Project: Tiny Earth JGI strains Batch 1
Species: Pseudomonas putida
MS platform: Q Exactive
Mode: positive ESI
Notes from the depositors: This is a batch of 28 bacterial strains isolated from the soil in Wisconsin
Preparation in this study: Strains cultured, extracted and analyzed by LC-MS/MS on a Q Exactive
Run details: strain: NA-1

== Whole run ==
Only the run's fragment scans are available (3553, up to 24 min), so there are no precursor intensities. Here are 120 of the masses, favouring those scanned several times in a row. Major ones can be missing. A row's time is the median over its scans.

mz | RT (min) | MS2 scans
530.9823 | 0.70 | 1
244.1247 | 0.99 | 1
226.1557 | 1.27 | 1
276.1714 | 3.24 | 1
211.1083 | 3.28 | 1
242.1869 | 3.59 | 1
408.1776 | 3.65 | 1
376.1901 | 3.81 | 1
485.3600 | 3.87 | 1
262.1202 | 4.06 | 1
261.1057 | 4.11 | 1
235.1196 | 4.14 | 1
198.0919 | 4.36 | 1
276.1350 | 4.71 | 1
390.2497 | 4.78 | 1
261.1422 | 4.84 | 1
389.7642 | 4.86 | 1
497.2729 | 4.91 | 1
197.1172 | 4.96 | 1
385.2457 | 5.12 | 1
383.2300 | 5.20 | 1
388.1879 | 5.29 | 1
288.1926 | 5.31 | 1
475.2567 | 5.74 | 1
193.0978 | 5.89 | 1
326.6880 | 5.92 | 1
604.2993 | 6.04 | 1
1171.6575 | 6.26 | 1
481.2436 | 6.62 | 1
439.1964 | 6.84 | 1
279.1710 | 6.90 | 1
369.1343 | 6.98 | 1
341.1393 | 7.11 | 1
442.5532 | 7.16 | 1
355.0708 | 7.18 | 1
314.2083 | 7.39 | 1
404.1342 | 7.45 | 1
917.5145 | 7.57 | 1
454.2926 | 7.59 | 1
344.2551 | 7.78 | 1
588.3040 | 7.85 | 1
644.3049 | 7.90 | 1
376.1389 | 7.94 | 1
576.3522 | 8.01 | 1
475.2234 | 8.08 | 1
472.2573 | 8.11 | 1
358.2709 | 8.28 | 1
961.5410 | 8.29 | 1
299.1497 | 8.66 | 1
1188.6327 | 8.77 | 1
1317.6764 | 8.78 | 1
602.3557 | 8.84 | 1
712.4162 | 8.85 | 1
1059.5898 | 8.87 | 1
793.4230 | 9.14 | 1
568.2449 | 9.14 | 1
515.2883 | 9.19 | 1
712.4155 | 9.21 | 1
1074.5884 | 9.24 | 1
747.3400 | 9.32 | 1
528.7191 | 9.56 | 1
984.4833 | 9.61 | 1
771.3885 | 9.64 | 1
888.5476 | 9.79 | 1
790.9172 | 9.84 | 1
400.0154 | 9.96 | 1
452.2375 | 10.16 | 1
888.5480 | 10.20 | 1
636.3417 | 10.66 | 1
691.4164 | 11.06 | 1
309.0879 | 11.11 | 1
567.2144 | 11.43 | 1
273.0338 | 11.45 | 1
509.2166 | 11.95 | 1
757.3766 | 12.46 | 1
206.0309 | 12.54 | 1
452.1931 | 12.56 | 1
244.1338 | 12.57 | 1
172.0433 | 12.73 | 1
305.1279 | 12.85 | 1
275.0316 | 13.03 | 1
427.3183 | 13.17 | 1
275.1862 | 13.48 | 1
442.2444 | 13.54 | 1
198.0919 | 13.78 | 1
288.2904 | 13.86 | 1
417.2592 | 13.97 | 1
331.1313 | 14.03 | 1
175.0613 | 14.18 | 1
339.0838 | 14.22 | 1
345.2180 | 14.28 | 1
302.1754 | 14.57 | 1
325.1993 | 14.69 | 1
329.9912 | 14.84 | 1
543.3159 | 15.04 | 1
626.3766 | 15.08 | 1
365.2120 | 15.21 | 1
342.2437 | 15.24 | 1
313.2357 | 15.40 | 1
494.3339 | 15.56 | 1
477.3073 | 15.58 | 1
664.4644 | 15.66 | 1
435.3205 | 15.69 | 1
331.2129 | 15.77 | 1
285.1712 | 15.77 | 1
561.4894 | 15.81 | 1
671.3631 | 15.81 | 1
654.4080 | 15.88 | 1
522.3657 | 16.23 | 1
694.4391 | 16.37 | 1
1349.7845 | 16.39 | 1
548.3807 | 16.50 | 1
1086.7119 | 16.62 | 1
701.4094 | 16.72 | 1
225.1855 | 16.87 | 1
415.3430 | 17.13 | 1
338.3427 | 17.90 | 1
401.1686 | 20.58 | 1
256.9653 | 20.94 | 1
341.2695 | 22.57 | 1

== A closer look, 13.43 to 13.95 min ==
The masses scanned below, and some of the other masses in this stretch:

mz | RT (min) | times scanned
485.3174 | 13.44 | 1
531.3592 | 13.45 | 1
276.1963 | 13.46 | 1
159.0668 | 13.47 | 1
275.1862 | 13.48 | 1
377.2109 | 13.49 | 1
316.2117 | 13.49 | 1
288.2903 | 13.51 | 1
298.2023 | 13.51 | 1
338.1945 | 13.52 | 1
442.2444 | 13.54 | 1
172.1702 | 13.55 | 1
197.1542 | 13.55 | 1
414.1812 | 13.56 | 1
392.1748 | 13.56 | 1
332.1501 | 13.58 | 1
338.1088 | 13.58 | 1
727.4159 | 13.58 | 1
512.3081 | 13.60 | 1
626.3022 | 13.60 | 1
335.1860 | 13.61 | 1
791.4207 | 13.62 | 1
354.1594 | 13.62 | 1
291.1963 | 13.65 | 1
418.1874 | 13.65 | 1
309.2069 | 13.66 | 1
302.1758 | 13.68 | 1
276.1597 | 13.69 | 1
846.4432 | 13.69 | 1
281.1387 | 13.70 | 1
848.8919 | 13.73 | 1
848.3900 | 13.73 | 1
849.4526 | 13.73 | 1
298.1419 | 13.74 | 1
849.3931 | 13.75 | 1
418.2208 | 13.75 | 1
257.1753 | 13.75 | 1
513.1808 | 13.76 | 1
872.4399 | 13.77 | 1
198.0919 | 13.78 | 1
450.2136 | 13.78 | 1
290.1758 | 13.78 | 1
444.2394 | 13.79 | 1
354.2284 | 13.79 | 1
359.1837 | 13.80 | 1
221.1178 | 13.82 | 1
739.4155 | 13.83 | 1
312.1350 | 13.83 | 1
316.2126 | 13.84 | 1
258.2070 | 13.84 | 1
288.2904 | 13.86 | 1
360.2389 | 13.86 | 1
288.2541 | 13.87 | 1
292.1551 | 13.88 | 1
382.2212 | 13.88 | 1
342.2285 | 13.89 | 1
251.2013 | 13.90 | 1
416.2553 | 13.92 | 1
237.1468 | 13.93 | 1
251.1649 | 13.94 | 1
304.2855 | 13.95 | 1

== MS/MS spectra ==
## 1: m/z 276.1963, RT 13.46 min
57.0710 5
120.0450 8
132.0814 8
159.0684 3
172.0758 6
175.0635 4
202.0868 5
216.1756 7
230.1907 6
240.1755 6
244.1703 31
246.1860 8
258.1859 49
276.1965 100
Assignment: Composition C17H26NO2+; not identified further.
Annotated peaks: m/z 57.0710 C4H9+ | m/z 120.0450 C7H6NO+ (loss of C10H20O) | m/z 132.0814 C9H10N+ (loss of C8H16O2) | m/z 216.1756 C15H22N+ (loss of C2H4O2) | m/z 230.1907 C16H24N+ (loss of CH2O2) | m/z 240.1755 C17H22N+ (loss of 2 H2O) | m/z 244.1703 C16H22NO+ (loss of CH4O) | m/z 246.1860 C16H24NO+ (loss of CH2O) | m/z 258.1859 C17H24NO+ (loss of H2O) | m/z 276.1965 C17H26NO2+ precursor

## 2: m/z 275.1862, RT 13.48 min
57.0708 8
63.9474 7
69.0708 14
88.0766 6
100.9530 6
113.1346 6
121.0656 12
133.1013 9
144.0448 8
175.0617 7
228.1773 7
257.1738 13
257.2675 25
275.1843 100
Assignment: Unassigned.

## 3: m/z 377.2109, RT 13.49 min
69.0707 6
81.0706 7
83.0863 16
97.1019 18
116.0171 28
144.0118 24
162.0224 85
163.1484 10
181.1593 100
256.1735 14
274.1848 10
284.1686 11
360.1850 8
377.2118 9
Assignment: Ion C17H33N2O5S+, likely [M+H]+ of C17H32N2O5S; structure open. Likely class: Carboxylic acids and derivatives.
Chance of each structure for C17H32N2O5S [M+H]+: CCCCCCCCCC(O)CC(=O)NC(CS)C(=O)NCC(=O)O (in silico) 0.10 | other 0.90
Annotated peaks: m/z 69.0707 C5H9+ | m/z 81.0706 C6H9+ | m/z 83.0863 C6H11+ | m/z 97.1019 C7H13+ | m/z 116.0171 C4H6NOS+ | m/z 144.0118 C5H6NO2S+ | m/z 162.0224 C5H8NO3S+ | m/z 163.1484 C12H19+ | m/z 181.1593 C12H21O+ (loss of C5H12N2O4S) | m/z 256.1735 C14H26NOS+ (loss of C3H7NO4) | m/z 274.1848 C14H28NO2S+ (loss of C3H5NO3) | m/z 284.1686 C15H26NO2S+ (loss of C2H7NO3) | m/z 360.1850 C17H30NO5S+ (loss of NH3) | m/z 377.2118 C17H33N2O5S+ precursor

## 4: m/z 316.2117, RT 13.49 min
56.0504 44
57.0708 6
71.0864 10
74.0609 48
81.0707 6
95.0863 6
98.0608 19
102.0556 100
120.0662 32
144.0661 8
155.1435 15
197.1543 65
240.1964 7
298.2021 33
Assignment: Level 2: C16H29NO5 | [M+H]+ | CCCCCCCCCC(=O)CC(=O)NC(CCO)C(=O)O.
Annotated peaks: m/z 56.0504 C3H6N+ | m/z 57.0708 C4H9+ from *CCCC | m/z 71.0864 C5H11+ from *CCCCC | m/z 74.0609 C3H8NO+ | m/z 81.0707 C6H9+ | m/z 95.0863 C7H11+ | m/z 98.0608 C5H8NO+ | m/z 102.0556 C4H8NO2+ | m/z 120.0662 C4H10NO3+ from *NC(CCO)C(=O)O | m/z 144.0661 C6H10NO3+ (loss of C10H20O2) | m/z 155.1435 C10H19O+ from *C(=O)CCCCCCCCC | m/z 197.1543 C12H21O2+ from *C(=O)CC(=O)CCCCCCCCC | m/z 240.1964 C14H26NO2+ (loss of C2H4O3) | m/z 298.2021 C16H28NO4+ (loss of H2O)

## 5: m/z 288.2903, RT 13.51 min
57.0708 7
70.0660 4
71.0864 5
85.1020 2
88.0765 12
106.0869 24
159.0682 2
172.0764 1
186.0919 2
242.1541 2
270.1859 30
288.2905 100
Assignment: Composition C17H38NO2+; not identified further.
Annotated peaks: m/z 57.0708 C4H9+ | m/z 71.0864 C5H11+ | m/z 85.1020 C6H13+ | m/z 288.2905 C17H38NO2+ precursor

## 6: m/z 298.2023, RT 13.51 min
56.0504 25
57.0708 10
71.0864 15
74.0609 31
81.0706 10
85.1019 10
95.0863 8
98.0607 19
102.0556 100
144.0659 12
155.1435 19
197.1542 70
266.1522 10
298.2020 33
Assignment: Level 2: 3-oxo-C12 homoserine lactone | C16H27NO4 | [M+H]+ | CCCCCCCCCC(=O)CC(=O)NC1CCOC1=O. Class: Organic acids and derivatives > Carboxylic acids and derivatives.
Annotated peaks: m/z 56.0504 C3H6N+ | m/z 57.0708 C4H9+ from *CCCC | m/z 71.0864 C5H11+ from *CCCCC | m/z 74.0609 C3H8NO+ | m/z 81.0706 C6H9+ | m/z 85.1019 C6H13+ from *CCCCCC | m/z 95.0863 C7H11+ | m/z 98.0607 C5H8NO+ | m/z 102.0556 C4H8NO2+ from *NC1CCOC1=O | m/z 155.1435 C10H19O+ from *C(=O)CCCCCCCCC | m/z 197.1542 C12H21O2+ from *C(=O)CC(=O)CCCCCCCCC | m/z 298.2020 C16H28NO4+ precursor

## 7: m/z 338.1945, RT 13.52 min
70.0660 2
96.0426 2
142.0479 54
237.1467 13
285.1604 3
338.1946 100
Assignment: Best ion formula, uncertain: C16H29NNaO5+.
Annotated peaks: m/z 70.0660 C4H8N+ | m/z 142.0479 C4H9NNaO3+ (loss of C12H20O2) | m/z 237.1467 C12H22NaO3+ (loss of C4H7NO2) | m/z 338.1946 C16H29NNaO5+ precursor

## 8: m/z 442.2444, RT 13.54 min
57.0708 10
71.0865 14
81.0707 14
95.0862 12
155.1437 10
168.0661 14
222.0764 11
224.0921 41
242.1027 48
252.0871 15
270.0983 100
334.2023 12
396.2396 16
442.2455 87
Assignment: Best ion formula, uncertain: C22H36NO8+.
Annotated peaks: m/z 57.0708 C4H9+ | m/z 71.0865 C5H11+ | m/z 81.0707 C6H9+ | m/z 95.0862 C7H11+ | m/z 155.1437 C10H19O+ | m/z 168.0661 C8H10NO3+ | m/z 222.0764 C11H12NO4+ | m/z 224.0921 C11H14NO4+ | m/z 242.1027 C11H16NO5+ | m/z 252.0871 C12H14NO5+ (loss of C10H22O3) | m/z 270.0983 C12H16NO6+ (loss of C10H20O2) | m/z 334.2023 C19H28NO4+ (loss of C3H8O4) | m/z 396.2396 C21H34NO6+ (loss of CH2O2) | m/z 442.2455 C22H36NO8+ precursor

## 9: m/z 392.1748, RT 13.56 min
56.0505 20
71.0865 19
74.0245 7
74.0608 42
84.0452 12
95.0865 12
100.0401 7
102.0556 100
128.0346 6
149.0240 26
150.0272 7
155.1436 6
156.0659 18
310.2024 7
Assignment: Tentative formulas, best first: C17H30NO7S+ 0.63. If C17H30NO7S+: peaks explained: 310.2024 C17H28NO4+, 156.0659 C7H10NO3+, 155.1436 C10H19O+, 149.0240 C8H5O3+, 128.0346 C5H6NO3+, 102.0556 C4H8NO2+, 100.0401 C4H6NO2+, 95.0865 C7H11+, 84.0452 C4H6NO+, 74.0608 C3H8NO+, 74.0245 C2H4NO2+, 71.0865 C5H11+, 56.0505 C3H6N+.

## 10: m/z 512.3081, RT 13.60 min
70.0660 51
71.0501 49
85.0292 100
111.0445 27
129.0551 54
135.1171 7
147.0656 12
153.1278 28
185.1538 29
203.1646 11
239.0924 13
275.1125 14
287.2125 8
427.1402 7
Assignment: Best ion formula, uncertain: C23H46NO11+.
Annotated peaks: m/z 71.0501 C4H7O+ | m/z 85.0292 C4H5O2+ | m/z 111.0445 C6H7O2+ | m/z 129.0551 C6H9O3+ | m/z 135.1171 C10H15+ | m/z 147.0656 C6H11O4+ | m/z 153.1278 C10H17O+ | m/z 185.1538 C11H21O2+ | m/z 203.1646 C11H23O3+ | m/z 239.0924 C12H15O5+

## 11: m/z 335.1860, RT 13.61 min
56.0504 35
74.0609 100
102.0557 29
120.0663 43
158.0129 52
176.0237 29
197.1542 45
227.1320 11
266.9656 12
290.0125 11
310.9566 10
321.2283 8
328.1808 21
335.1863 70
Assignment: Fragments with one fitting formula: 120.0663 C4H10NO3+, 102.0557 C4H8NO2+, 74.0609 C3H8NO+.

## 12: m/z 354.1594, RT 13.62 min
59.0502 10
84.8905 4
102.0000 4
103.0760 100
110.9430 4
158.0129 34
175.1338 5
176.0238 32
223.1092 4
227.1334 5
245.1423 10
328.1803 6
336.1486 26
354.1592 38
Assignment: Neutral losses: H2O to 336.1486. Fragments with one fitting formula: 103.0760 C5H11O2+.

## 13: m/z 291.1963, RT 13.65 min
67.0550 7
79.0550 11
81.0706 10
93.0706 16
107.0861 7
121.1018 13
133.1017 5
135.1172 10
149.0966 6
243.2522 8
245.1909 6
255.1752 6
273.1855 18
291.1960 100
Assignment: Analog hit: FA 18:3;O | [M+H-H2O]+ | delta +13.9793 | +O -H2. Ion formula C18H27O3+. The scaffold is a hypothesis.
Annotated peaks: m/z 67.0550 C5H7+ | m/z 79.0550 C6H7+ | m/z 81.0706 C6H9+ | m/z 93.0706 C7H9+ (loss of C11H18O3) | m/z 107.0861 C8H11+ (loss of C10H16O3) | m/z 121.1018 C9H13+ (loss of C9H14O3) | m/z 133.1017 C10H13+ (loss of C8H14O3) | m/z 135.1172 C10H15+ (loss of C8H12O3) | m/z 149.0966 C10H13O+ (loss of C8H14O2) | m/z 255.1752 C18H23O+ (loss of 2 H2O) | m/z 273.1855 C18H25O2+ (loss of H2O) | m/z 291.1960 C18H27O3+ precursor

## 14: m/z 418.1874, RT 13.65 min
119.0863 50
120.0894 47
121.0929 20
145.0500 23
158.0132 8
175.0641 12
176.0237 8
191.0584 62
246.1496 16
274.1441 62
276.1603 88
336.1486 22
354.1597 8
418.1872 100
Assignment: Fragments with one fitting formula: 145.0500 C6H9O4+, 119.0863 C9H11+.

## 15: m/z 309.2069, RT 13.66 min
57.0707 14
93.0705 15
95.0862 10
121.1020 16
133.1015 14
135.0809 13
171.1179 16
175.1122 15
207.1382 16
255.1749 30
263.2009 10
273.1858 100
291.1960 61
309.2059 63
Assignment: Composition C18H29O4+; not identified further.
Annotated peaks: m/z 57.0707 C4H9+ | m/z 93.0705 C7H9+ | m/z 95.0862 C7H11+ | m/z 121.1020 C9H13+ (loss of C9H16O4) | m/z 133.1015 C10H13+ (loss of C8H16O4) | m/z 135.0809 C9H11O+ (loss of C9H18O3) | m/z 175.1122 C12H15O+ (loss of C6H14O3) | m/z 207.1382 C13H19O2+ (loss of C5H10O2) | m/z 255.1749 C18H23O+ (loss of 3 H2O) | m/z 263.2009 C17H27O2+ (loss of CH2O2) | m/z 273.1858 C18H25O2+ (loss of 2 H2O) | m/z 291.1960 C18H27O3+ (loss of H2O) | m/z 309.2059 C18H29O4+ precursor

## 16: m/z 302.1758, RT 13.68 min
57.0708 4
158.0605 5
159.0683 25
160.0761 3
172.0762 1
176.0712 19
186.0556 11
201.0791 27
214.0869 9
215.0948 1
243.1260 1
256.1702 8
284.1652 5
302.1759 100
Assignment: Ion C18H24NO3+, likely [M+H]+ of C18H23NO3; structure open. Likely class: Quinolines and derivatives.
Annotated peaks: m/z 57.0708 C4H9+ | m/z 158.0605 C10H8NO+ (loss of C8H16O2) | m/z 159.0683 C10H9NO+• | m/z 160.0761 C10H10NO+ (loss of C8H14O2) | m/z 172.0762 C11H10NO+ (loss of C7H14O2) | m/z 176.0712 C10H10NO2+ (loss of C8H14O) | m/z 186.0556 C11H8NO2+ (loss of C7H16O) | m/z 201.0791 C12H11NO2+• | m/z 214.0869 C13H12NO2+ (loss of C5H12O) | m/z 256.1702 C17H22NO+ (loss of CH2O2) | m/z 284.1652 C18H22NO2+ (loss of H2O) | m/z 302.1759 C18H24NO3+ precursor

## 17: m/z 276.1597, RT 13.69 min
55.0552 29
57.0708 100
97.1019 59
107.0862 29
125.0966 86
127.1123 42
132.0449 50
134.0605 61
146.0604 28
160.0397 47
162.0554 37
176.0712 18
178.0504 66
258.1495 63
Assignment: Ion C16H22NO3+, likely [M+H]+ of C16H21NO3; structure open.
Chance of each structure for C16H21NO3 [M+H]+: 3-Heptyl-3-hydroxy-2,4(1H,3H)-quinoline-dione, CCCCCCCC1(O)C(=O)c2ccccc2N=C1O 0.28 | other 0.72
Annotated peaks: m/z 55.0552 C4H7+ | m/z 57.0708 C4H9+ | m/z 97.1019 C7H13+ (loss of C9H9NO3) | m/z 107.0862 C8H11+ (loss of C8H11NO3) | m/z 125.0966 C8H13O+ (loss of C8H9NO2) | m/z 127.1123 C8H15O+ (loss of C8H7NO2) | m/z 132.0449 C8H6NO+ (loss of C8H16O2) | m/z 134.0605 C8H8NO+ (loss of C8H14O2) | m/z 146.0604 C9H8NO+ (loss of C7H14O2) | m/z 160.0397 C9H6NO2+ (loss of C7H16O) | m/z 162.0554 C9H8NO2+ (loss of C7H14O) | m/z 176.0712 C10H10NO2+ (loss of C6H12O) | m/z 178.0504 C9H8NO3+ (loss of C7H14) | m/z 258.1495 C16H20NO2+ (loss of H2O)

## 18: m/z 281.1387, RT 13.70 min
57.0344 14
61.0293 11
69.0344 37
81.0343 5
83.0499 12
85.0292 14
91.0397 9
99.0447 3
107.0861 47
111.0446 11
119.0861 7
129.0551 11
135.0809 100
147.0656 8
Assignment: Composition C15H21O5+; not identified further.
Chance of each structure for C15H22O6 [M+H-H2O]+: Cc1ccc(C2OC(CO)C(O)C(C(O)CO)O2)cc1C 0.27 | Cc1ccc(C2OCC(O)C(C(O)C(O)CO)O2)cc1C 0.09 | Cc1ccc(C2OCC(O)C(C(O)C(O)CO)O2)c(C)c1 0.07 | other 0.57
Annotated peaks: m/z 57.0344 C3H5O+ | m/z 61.0293 C2H5O2+ | m/z 69.0344 C4H5O+ | m/z 81.0343 C5H5O+ | m/z 83.0499 C5H7O+ (loss of C10H14O4) | m/z 85.0292 C4H5O2+ (loss of C11H16O3) | m/z 91.0397 C3H7O3+ (loss of C12H14O2) | m/z 107.0861 C8H11+ (loss of C7H10O5) | m/z 111.0446 C6H7O2+ (loss of C9H14O3) | m/z 119.0861 C9H11+ (loss of C6H10O5) | m/z 129.0551 C6H9O3+ (loss of C9H12O2) | m/z 135.0809 C9H11O+ (loss of C6H10O4) | m/z 147.0656 C6H11O4+ (loss of C9H10O)

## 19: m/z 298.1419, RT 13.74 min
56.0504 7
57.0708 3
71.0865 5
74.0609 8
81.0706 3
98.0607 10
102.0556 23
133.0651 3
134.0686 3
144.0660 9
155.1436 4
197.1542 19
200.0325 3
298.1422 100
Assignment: Appears at about the same time as scan 17, and the two masses fit one molecule, C16H21NO3, as [M+H]+ there and [M+Na]+ here. So this ion is probably C16H21NNaO3+.
Annotated peaks: m/z 56.0504 C3H6N+ | m/z 57.0708 C4H9+ | m/z 71.0865 C5H11+ | m/z 74.0609 C3H8NO+ | m/z 81.0706 C6H9+ | m/z 98.0607 C5H8NO+ | m/z 102.0556 C4H8NO2+ (loss of C12H13NaO) | m/z 133.0651 C9H9O+ (loss of C7H12NNaO2) | m/z 144.0660 C6H10NO3+ (loss of C10H11Na) | m/z 155.1436 C10H19O+ (loss of C6H2NNaO2) | m/z 200.0325 C9H7NNaO3+ (loss of C7H14) | m/z 298.1422 C16H21NNaO3+ precursor

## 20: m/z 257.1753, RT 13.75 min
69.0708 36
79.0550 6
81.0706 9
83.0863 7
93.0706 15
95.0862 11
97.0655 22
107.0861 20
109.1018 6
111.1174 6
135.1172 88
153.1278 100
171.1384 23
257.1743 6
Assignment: Composition C14H25O4+; not identified further.
Chance of each structure: 1,5-dioxacyclohexadecane-6,16-dione, O=C1CCCCCCCCCC(=O)OCCCO1 as [M+H]+ 0.39 | 11-(3-hydroxypropoxy)-11-oxoundecanoic acid, O=C(O)CCCCCCCCCC(=O)OCCCO as [M+H-H2O]+ 0.16 | 2-methyl-1,4-dioxacyclopentadecane-5,15-dione, CC1COC(=O)CCCCCCCCCC(=O)O1 as [M+H]+ 0.11 | other 0.34
Annotated peaks: m/z 69.0708 C5H9+ (loss of C9H16O4) | m/z 79.0550 C6H7+ (loss of C8H18O4) | m/z 81.0706 C6H9+ (loss of C8H16O4) | m/z 83.0863 C6H11+ (loss of C8H14O4) | m/z 93.0706 C7H9+ (loss of C7H16O4) | m/z 95.0862 C7H11+ (loss of C7H14O4) | m/z 97.0655 C6H9O+ (loss of C8H16O3) | m/z 107.0861 C8H11+ (loss of C6H14O4) | m/z 109.1018 C8H13+ (loss of C6H12O4) | m/z 111.1174 C8H15+ (loss of C6H10O4) | m/z 135.1172 C10H15+ (loss of C4H10O4) | m/z 153.1278 C10H17O+ (loss of C4H8O3) | m/z 171.1384 C10H19O2+ (loss of C4H6O2) | m/z 257.1743 C14H25O4+ precursor

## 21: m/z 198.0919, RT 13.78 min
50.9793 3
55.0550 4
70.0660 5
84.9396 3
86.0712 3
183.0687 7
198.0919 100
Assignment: Ion C13H12NO+, likely [M+H]+ of C13H11NO; structure open.

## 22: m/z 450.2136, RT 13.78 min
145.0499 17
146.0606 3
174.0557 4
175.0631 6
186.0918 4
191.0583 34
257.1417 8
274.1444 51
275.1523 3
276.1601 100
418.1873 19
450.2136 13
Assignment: Best ion formula, uncertain: C23H32NO8+.
Annotated peaks: m/z 145.0499 C6H9O4+ | m/z 186.0918 C12H12NO+ | m/z 191.0583 C10H9NO3+• | m/z 274.1444 C16H20NO3+ (loss of C7H12O5) | m/z 276.1601 C16H22NO3+ (loss of C7H10O5) | m/z 418.1873 C22H28NO7+ (loss of CH4O) | m/z 450.2136 C23H32NO8+ precursor

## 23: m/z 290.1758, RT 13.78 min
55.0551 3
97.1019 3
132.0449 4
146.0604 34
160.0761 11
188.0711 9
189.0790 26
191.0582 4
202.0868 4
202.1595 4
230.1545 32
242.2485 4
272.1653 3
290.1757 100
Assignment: Composition C17H24NO3+; not identified further.
Annotated peaks: m/z 55.0551 C4H7+ | m/z 97.1019 C7H13+ (loss of C10H11NO3) | m/z 132.0449 C8H6NO+ (loss of C9H18O2) | m/z 146.0604 C9H8NO+ (loss of C8H16O2) | m/z 160.0761 C10H10NO+ (loss of C7H14O2) | m/z 188.0711 C11H10NO2+ (loss of C6H14O) | m/z 189.0790 C11H11NO2+• | m/z 191.0582 C10H9NO3+• | m/z 202.0868 C12H12NO2+ (loss of C5H12O) | m/z 202.1595 C14H20N+ (loss of C3H4O3) | m/z 230.1545 C15H20NO+ (loss of C2H4O2) | m/z 272.1653 C17H22NO2+ (loss of H2O) | m/z 290.1757 C17H24NO3+ precursor

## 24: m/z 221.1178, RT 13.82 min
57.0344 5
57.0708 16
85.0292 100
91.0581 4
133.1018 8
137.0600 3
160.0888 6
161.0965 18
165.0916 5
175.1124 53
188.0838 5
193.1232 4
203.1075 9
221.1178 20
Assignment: Composition C13H17O3+; not identified further.
Annotated peaks: m/z 57.0344 C3H5O+ (loss of C10H12O2) | m/z 57.0708 C4H9+ (loss of C9H8O3) | m/z 85.0292 C4H5O2+ (loss of C9H12O) | m/z 133.1018 C10H13+ (loss of C3H4O3) | m/z 161.0965 C11H13O+ (loss of C2H4O2) | m/z 165.0916 C10H13O2+ (loss of C3H4O) | m/z 175.1124 C12H15O+ (loss of CH2O2) | m/z 193.1232 C12H17O2+ (loss of CO) | m/z 203.1075 C13H15O2+ (loss of H2O) | m/z 221.1178 C13H17O3+ precursor

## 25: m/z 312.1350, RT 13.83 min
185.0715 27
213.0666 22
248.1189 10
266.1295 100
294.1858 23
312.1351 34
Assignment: Ion C17H18N3O3+, likely [M+H]+ of C17H17N3O3; structure open.
Chance of each structure for C17H17N3O3 [M+H]+: CC(C)C(NC(=O)c1cc2c(cn1)[nH]c1ccccc12)C(=O)O 0.31 | CC(C)C(NC(=O)c1nccc2c1[nH]c1ccccc12)C(=O)O (in silico) 0.09 | other 0.60
Annotated peaks: m/z 185.0715 C11H9N2O+ (loss of C6H9NO2) | m/z 213.0666 C12H9N2O2+ (loss of C5H9NO) | m/z 248.1189 C16H14N3+ (loss of CH2O2 + H2O) | m/z 266.1295 C16H16N3O+ (loss of CH2O2) | m/z 312.1351 C17H18N3O3+ precursor

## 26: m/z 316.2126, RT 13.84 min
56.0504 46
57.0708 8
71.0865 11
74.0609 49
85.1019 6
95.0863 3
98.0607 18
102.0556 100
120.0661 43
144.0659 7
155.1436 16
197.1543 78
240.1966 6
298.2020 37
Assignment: C16H29NO5, [M+H]+, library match (level 2). SMILES C(O)CC(NC(=O)CC(=O)CCCCCCCCC)C(=O)O.
Annotated peaks: m/z 56.0504 C3H6N+ | m/z 57.0708 C4H9+ from *CCCC | m/z 71.0865 C5H11+ from *CCCCC | m/z 74.0609 C3H8NO+ | m/z 85.1019 C6H13+ from *CCCCCC | m/z 95.0863 C7H11+ | m/z 98.0607 C5H8NO+ | m/z 102.0556 C4H8NO2+ | m/z 120.0661 C4H10NO3+ from *NC(CCO)C(=O)O | m/z 144.0659 C6H10NO3+ (loss of C10H20O2) | m/z 155.1436 C10H19O+ from *C(=O)CCCCCCCCC | m/z 197.1543 C12H21O2+ from *C(=O)CC(=O)CCCCCCCCC | m/z 240.1966 C14H26NO2+ (loss of C2H4O3) | m/z 298.2020 C16H28NO4+ (loss of H2O)

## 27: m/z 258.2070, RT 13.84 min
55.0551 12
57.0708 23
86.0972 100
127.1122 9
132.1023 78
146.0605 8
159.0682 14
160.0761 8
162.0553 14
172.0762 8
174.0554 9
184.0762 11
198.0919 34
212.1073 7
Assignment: Best ion formula, uncertain: C14H28NO3+. Another ion of the same compound would help confirm this.
Annotated peaks: m/z 55.0551 C4H7+ | m/z 57.0708 C4H9+ | m/z 86.0972 C5H12N+ (loss of C9H16O3) | m/z 127.1122 C8H15O+ (loss of C6H13NO2) | m/z 132.1023 C6H14NO2+ (loss of C8H14O)

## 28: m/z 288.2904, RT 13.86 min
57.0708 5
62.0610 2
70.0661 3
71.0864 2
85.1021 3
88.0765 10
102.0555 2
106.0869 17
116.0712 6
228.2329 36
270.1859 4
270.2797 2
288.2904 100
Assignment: Composition C17H38NO2+; not identified further.
Annotated peaks: m/z 57.0708 C4H9+ | m/z 71.0864 C5H11+ | m/z 85.1021 C6H13+ | m/z 228.2329 C14H30NO+ (loss of C3H8O) | m/z 270.2797 C17H36NO+ (loss of H2O) | m/z 288.2904 C17H38NO2+ precursor

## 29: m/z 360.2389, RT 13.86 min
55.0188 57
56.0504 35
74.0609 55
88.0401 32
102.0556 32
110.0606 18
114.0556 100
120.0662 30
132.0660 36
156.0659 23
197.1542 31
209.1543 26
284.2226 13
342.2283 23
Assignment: Ion C18H34NO6+, likely [M+H]+ of C18H33NO6; structure open.
Annotated peaks: m/z 55.0188 C3H3O+ | m/z 56.0504 C3H6N+ | m/z 74.0609 C3H8NO+ | m/z 88.0401 C3H6NO2+ | m/z 102.0556 C4H8NO2+ | m/z 110.0606 C6H8NO+ | m/z 114.0556 C5H8NO2+ | m/z 120.0662 C4H10NO3+ | m/z 132.0660 C5H10NO3+ | m/z 156.0659 C7H10NO3+ | m/z 197.1542 C12H21O2+ (loss of C6H13NO4) | m/z 209.1543 C13H21O2+ (loss of C5H13NO4) | m/z 284.2226 C16H30NO3+ (loss of C2H4O3) | m/z 342.2283 C18H32NO5+ (loss of H2O)

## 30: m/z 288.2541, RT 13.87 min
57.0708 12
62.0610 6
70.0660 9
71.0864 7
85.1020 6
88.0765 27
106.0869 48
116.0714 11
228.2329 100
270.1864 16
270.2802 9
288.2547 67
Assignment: Ion C16H34NO3+, likely [M+H]+ of C16H33NO3; structure open.
Annotated peaks: m/z 57.0708 C4H9+ | m/z 62.0610 C2H8NO+ | m/z 70.0660 C4H8N+ | m/z 71.0864 C5H11+ | m/z 85.1020 C6H13+ | m/z 88.0765 C4H10NO+ | m/z 106.0869 C4H12NO2+ (loss of C12H22O) | m/z 116.0714 C5H10NO2+ (loss of C11H24O) | m/z 228.2329 C14H30NO+ (loss of C2H4O2) | m/z 288.2547 C16H34NO3+ precursor

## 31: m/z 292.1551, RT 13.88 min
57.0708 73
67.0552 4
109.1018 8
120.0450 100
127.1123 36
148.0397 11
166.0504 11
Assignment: Ion C16H22NO4+, likely [M+H]+ of C16H21NO4; structure open.
Chance of each structure for C16H21NO4 [M+H]+: (3-oxo-1,4-benzoxazin-4-yl) octanoate, CCCCCCCC(=O)ON1C(=O)COc2ccccc21 0.16 | CCCCCCCC(=O)OC(=O)C1=CC(=NC)C=CC1=O 0.05 | CCCCCCCC(=O)Nc1ccccc1C(=O)C(=O)O (in silico) 0.04 | other 0.75
Annotated peaks: m/z 57.0708 C4H9+ | m/z 67.0552 C5H7+ | m/z 109.1018 C8H13+ (loss of C8H9NO4) | m/z 120.0450 C7H6NO+ (loss of C9H16O3) | m/z 127.1123 C8H15O+ (loss of C8H7NO3) | m/z 148.0397 C8H6NO2+ (loss of C8H16O2) | m/z 166.0504 C8H8NO3+ (loss of C8H14O)

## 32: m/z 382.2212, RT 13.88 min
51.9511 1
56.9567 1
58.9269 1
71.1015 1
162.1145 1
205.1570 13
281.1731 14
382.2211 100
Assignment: Comes out with scan 29, and the two masses fit one molecule, C18H33NO6, as [M+H]+ there and [M+Na]+ here. So this ion is probably C18H33NNaO6+.
Chance of each structure for C18H33NO6 [M+Na]+: OCC1NC(C(O)CCCCC2CCCC3(CCCO3)O2)C(O)C1O 0.21 | OCC1NC(C(O)CCCC2CCCC3(CCCCO3)O2)C(O)C1O 0.06 | other 0.73
Annotated peaks: m/z 205.1570 C12H22NaO+ (loss of C6H11NO5) | m/z 281.1731 C14H26NaO4+ (loss of C4H7NO2) | m/z 382.2211 C18H33NNaO6+ precursor

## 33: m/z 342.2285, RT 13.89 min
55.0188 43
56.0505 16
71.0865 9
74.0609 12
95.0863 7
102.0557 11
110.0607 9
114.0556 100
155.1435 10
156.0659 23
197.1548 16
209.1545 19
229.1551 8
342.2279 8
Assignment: Appears at about the same time as scan 29, and together they fit one molecule, C18H33NO6, as [M+H]+ there and [M+H-H2O]+ here. So this ion is probably C18H32NO5+.
Annotated peaks: m/z 55.0188 C3H3O+ | m/z 56.0505 C3H6N+ | m/z 71.0865 C5H11+ | m/z 74.0609 C3H8NO+ | m/z 95.0863 C7H11+ | m/z 102.0557 C4H8NO2+ | m/z 110.0607 C6H8NO+ | m/z 114.0556 C5H8NO2+ | m/z 155.1435 C10H19O+ (loss of C8H13NO4) | m/z 156.0659 C7H10NO3+ (loss of C11H22O2) | m/z 197.1548 C12H21O2+ (loss of C6H11NO3) | m/z 209.1545 C13H21O2+ (loss of C5H11NO3) | m/z 342.2279 C18H32NO5+ precursor

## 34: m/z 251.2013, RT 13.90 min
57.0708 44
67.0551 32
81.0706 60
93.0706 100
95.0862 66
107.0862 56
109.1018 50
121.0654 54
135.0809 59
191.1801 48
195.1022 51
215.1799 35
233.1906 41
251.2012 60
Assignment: Composition C16H27O2+; not identified further. Likely class: Fatty Acyls.
Annotated peaks: m/z 57.0708 C4H9+ (loss of C12H18O2) | m/z 67.0551 C5H7+ (loss of C11H20O2) | m/z 81.0706 C6H9+ (loss of C10H18O2) | m/z 93.0706 C7H9+ (loss of C9H18O2) | m/z 95.0862 C7H11+ (loss of C9H16O2) | m/z 107.0862 C8H11+ (loss of C8H16O2) | m/z 109.1018 C8H13+ (loss of C8H14O2) | m/z 121.0654 C8H9O+ (loss of C8H18O) | m/z 135.0809 C9H11O+ (loss of C7H16O) | m/z 191.1801 C14H23+ (loss of C2H4O2) | m/z 215.1799 C16H23+ (loss of 2 H2O) | m/z 233.1906 C16H25O+ (loss of H2O) | m/z 251.2012 C16H27O2+ precursor

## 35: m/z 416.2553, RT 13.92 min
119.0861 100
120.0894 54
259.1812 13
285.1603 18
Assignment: Best ion formula, uncertain: C23H34N3O4+. Another ion of the same compound would help confirm this.
Annotated peaks: m/z 119.0861 C9H11+ | m/z 259.1812 C16H23N2O+ (loss of C7H11NO3) | m/z 285.1603 C17H21N2O2+ (loss of C6H13NO2)

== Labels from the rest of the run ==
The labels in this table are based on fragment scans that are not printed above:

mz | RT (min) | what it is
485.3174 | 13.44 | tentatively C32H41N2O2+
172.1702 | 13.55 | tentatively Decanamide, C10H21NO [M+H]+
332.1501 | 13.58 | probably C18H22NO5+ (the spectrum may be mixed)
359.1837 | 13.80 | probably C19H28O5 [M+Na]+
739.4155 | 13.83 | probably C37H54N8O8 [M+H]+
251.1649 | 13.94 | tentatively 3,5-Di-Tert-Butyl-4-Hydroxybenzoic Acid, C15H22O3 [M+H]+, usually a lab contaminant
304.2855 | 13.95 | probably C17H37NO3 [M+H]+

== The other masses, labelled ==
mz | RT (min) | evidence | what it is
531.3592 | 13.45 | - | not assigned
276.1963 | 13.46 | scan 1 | C17H26NO2+
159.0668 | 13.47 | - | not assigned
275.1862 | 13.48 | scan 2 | not assigned
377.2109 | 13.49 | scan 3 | probably C17H32N2O5S [M+H]+
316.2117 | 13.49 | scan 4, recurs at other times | putatively CCCCCCCCCC(=O)CC(=O)NC(CCO)C(=O)O, C16H29NO5 [M+H]+ (perhaps background, or a peak's tail)
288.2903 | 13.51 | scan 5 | C17H38NO2+
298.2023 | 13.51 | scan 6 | putatively 3-oxo-C12 homoserine lactone, C16H27NO4 [M+H]+
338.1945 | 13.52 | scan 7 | tentatively C16H29NNaO5+
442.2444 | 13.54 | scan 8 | tentatively C22H36NO8+
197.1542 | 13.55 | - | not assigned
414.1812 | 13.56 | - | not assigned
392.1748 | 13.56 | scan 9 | not assigned
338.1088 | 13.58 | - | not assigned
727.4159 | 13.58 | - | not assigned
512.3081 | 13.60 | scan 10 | tentatively C23H46NO11+
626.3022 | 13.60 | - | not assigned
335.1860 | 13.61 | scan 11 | not assigned
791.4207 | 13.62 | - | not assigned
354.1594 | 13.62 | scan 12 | not assigned
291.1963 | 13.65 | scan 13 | C18H27O3+
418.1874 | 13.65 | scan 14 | not assigned
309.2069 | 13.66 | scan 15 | C18H29O4+
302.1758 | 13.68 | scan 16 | probably C18H23NO3 [M+H]+
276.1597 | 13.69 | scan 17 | probably C16H21NO3 [M+H]+
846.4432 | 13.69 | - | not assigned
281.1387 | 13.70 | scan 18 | C15H21O5+
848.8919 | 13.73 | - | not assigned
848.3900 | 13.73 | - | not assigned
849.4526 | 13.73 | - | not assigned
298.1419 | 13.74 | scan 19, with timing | probably [M+Na]+ of the molecule that gives 276.1597 (C16H21NO3)
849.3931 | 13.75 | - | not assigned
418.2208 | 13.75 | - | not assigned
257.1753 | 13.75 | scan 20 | C14H25O4+
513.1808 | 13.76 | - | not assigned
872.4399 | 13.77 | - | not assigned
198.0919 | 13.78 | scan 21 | probably C13H11NO [M+H]+
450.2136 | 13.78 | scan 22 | tentatively C23H32NO8+
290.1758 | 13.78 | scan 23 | C17H24NO3+
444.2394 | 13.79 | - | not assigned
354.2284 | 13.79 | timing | probably [M+NH4]+ of the molecule that gives 359.1837 (C19H28O5)
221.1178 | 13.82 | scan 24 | C13H17O3+
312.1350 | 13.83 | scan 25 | probably C17H17N3O3 [M+H]+
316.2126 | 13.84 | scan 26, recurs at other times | putatively CCCCCCCCCC(=O)CC(=O)NC(CCO)C(=O)O, C16H29NO5 [M+H]+ (perhaps background, or a peak's tail)
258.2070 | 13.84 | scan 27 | tentatively C14H28NO3+
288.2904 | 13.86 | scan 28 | C17H38NO2+
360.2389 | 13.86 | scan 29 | probably C18H33NO6 [M+H]+
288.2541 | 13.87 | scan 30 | probably C16H33NO3 [M+H]+
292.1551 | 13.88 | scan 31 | probably C16H21NO4 [M+H]+
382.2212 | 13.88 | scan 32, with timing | probably [M+Na]+ of the molecule that gives 360.2389 (C18H33NO6)
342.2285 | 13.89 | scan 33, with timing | probably [M+H-H2O]+ of the molecule that gives 360.2389 (C18H33NO6)
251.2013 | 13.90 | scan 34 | C16H27O2+
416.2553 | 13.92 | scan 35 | tentatively C23H34N3O4+
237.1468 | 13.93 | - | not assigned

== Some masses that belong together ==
- At 13.69 min, 2 masses probably come from one molecule, C16H21NO3: 276.1597 [M+H]+ and 298.1419 [M+Na]+.
- At 13.80 min, 2 masses probably come from one molecule, C19H28O5: 359.1837 [M+Na]+ and 354.2284 [M+NH4]+.
- At 13.86 min, 3 masses probably come from one molecule, C18H33NO6: 360.2389 [M+H]+, 382.2212 [M+Na]+ and 342.2285 [M+H-H2O]+.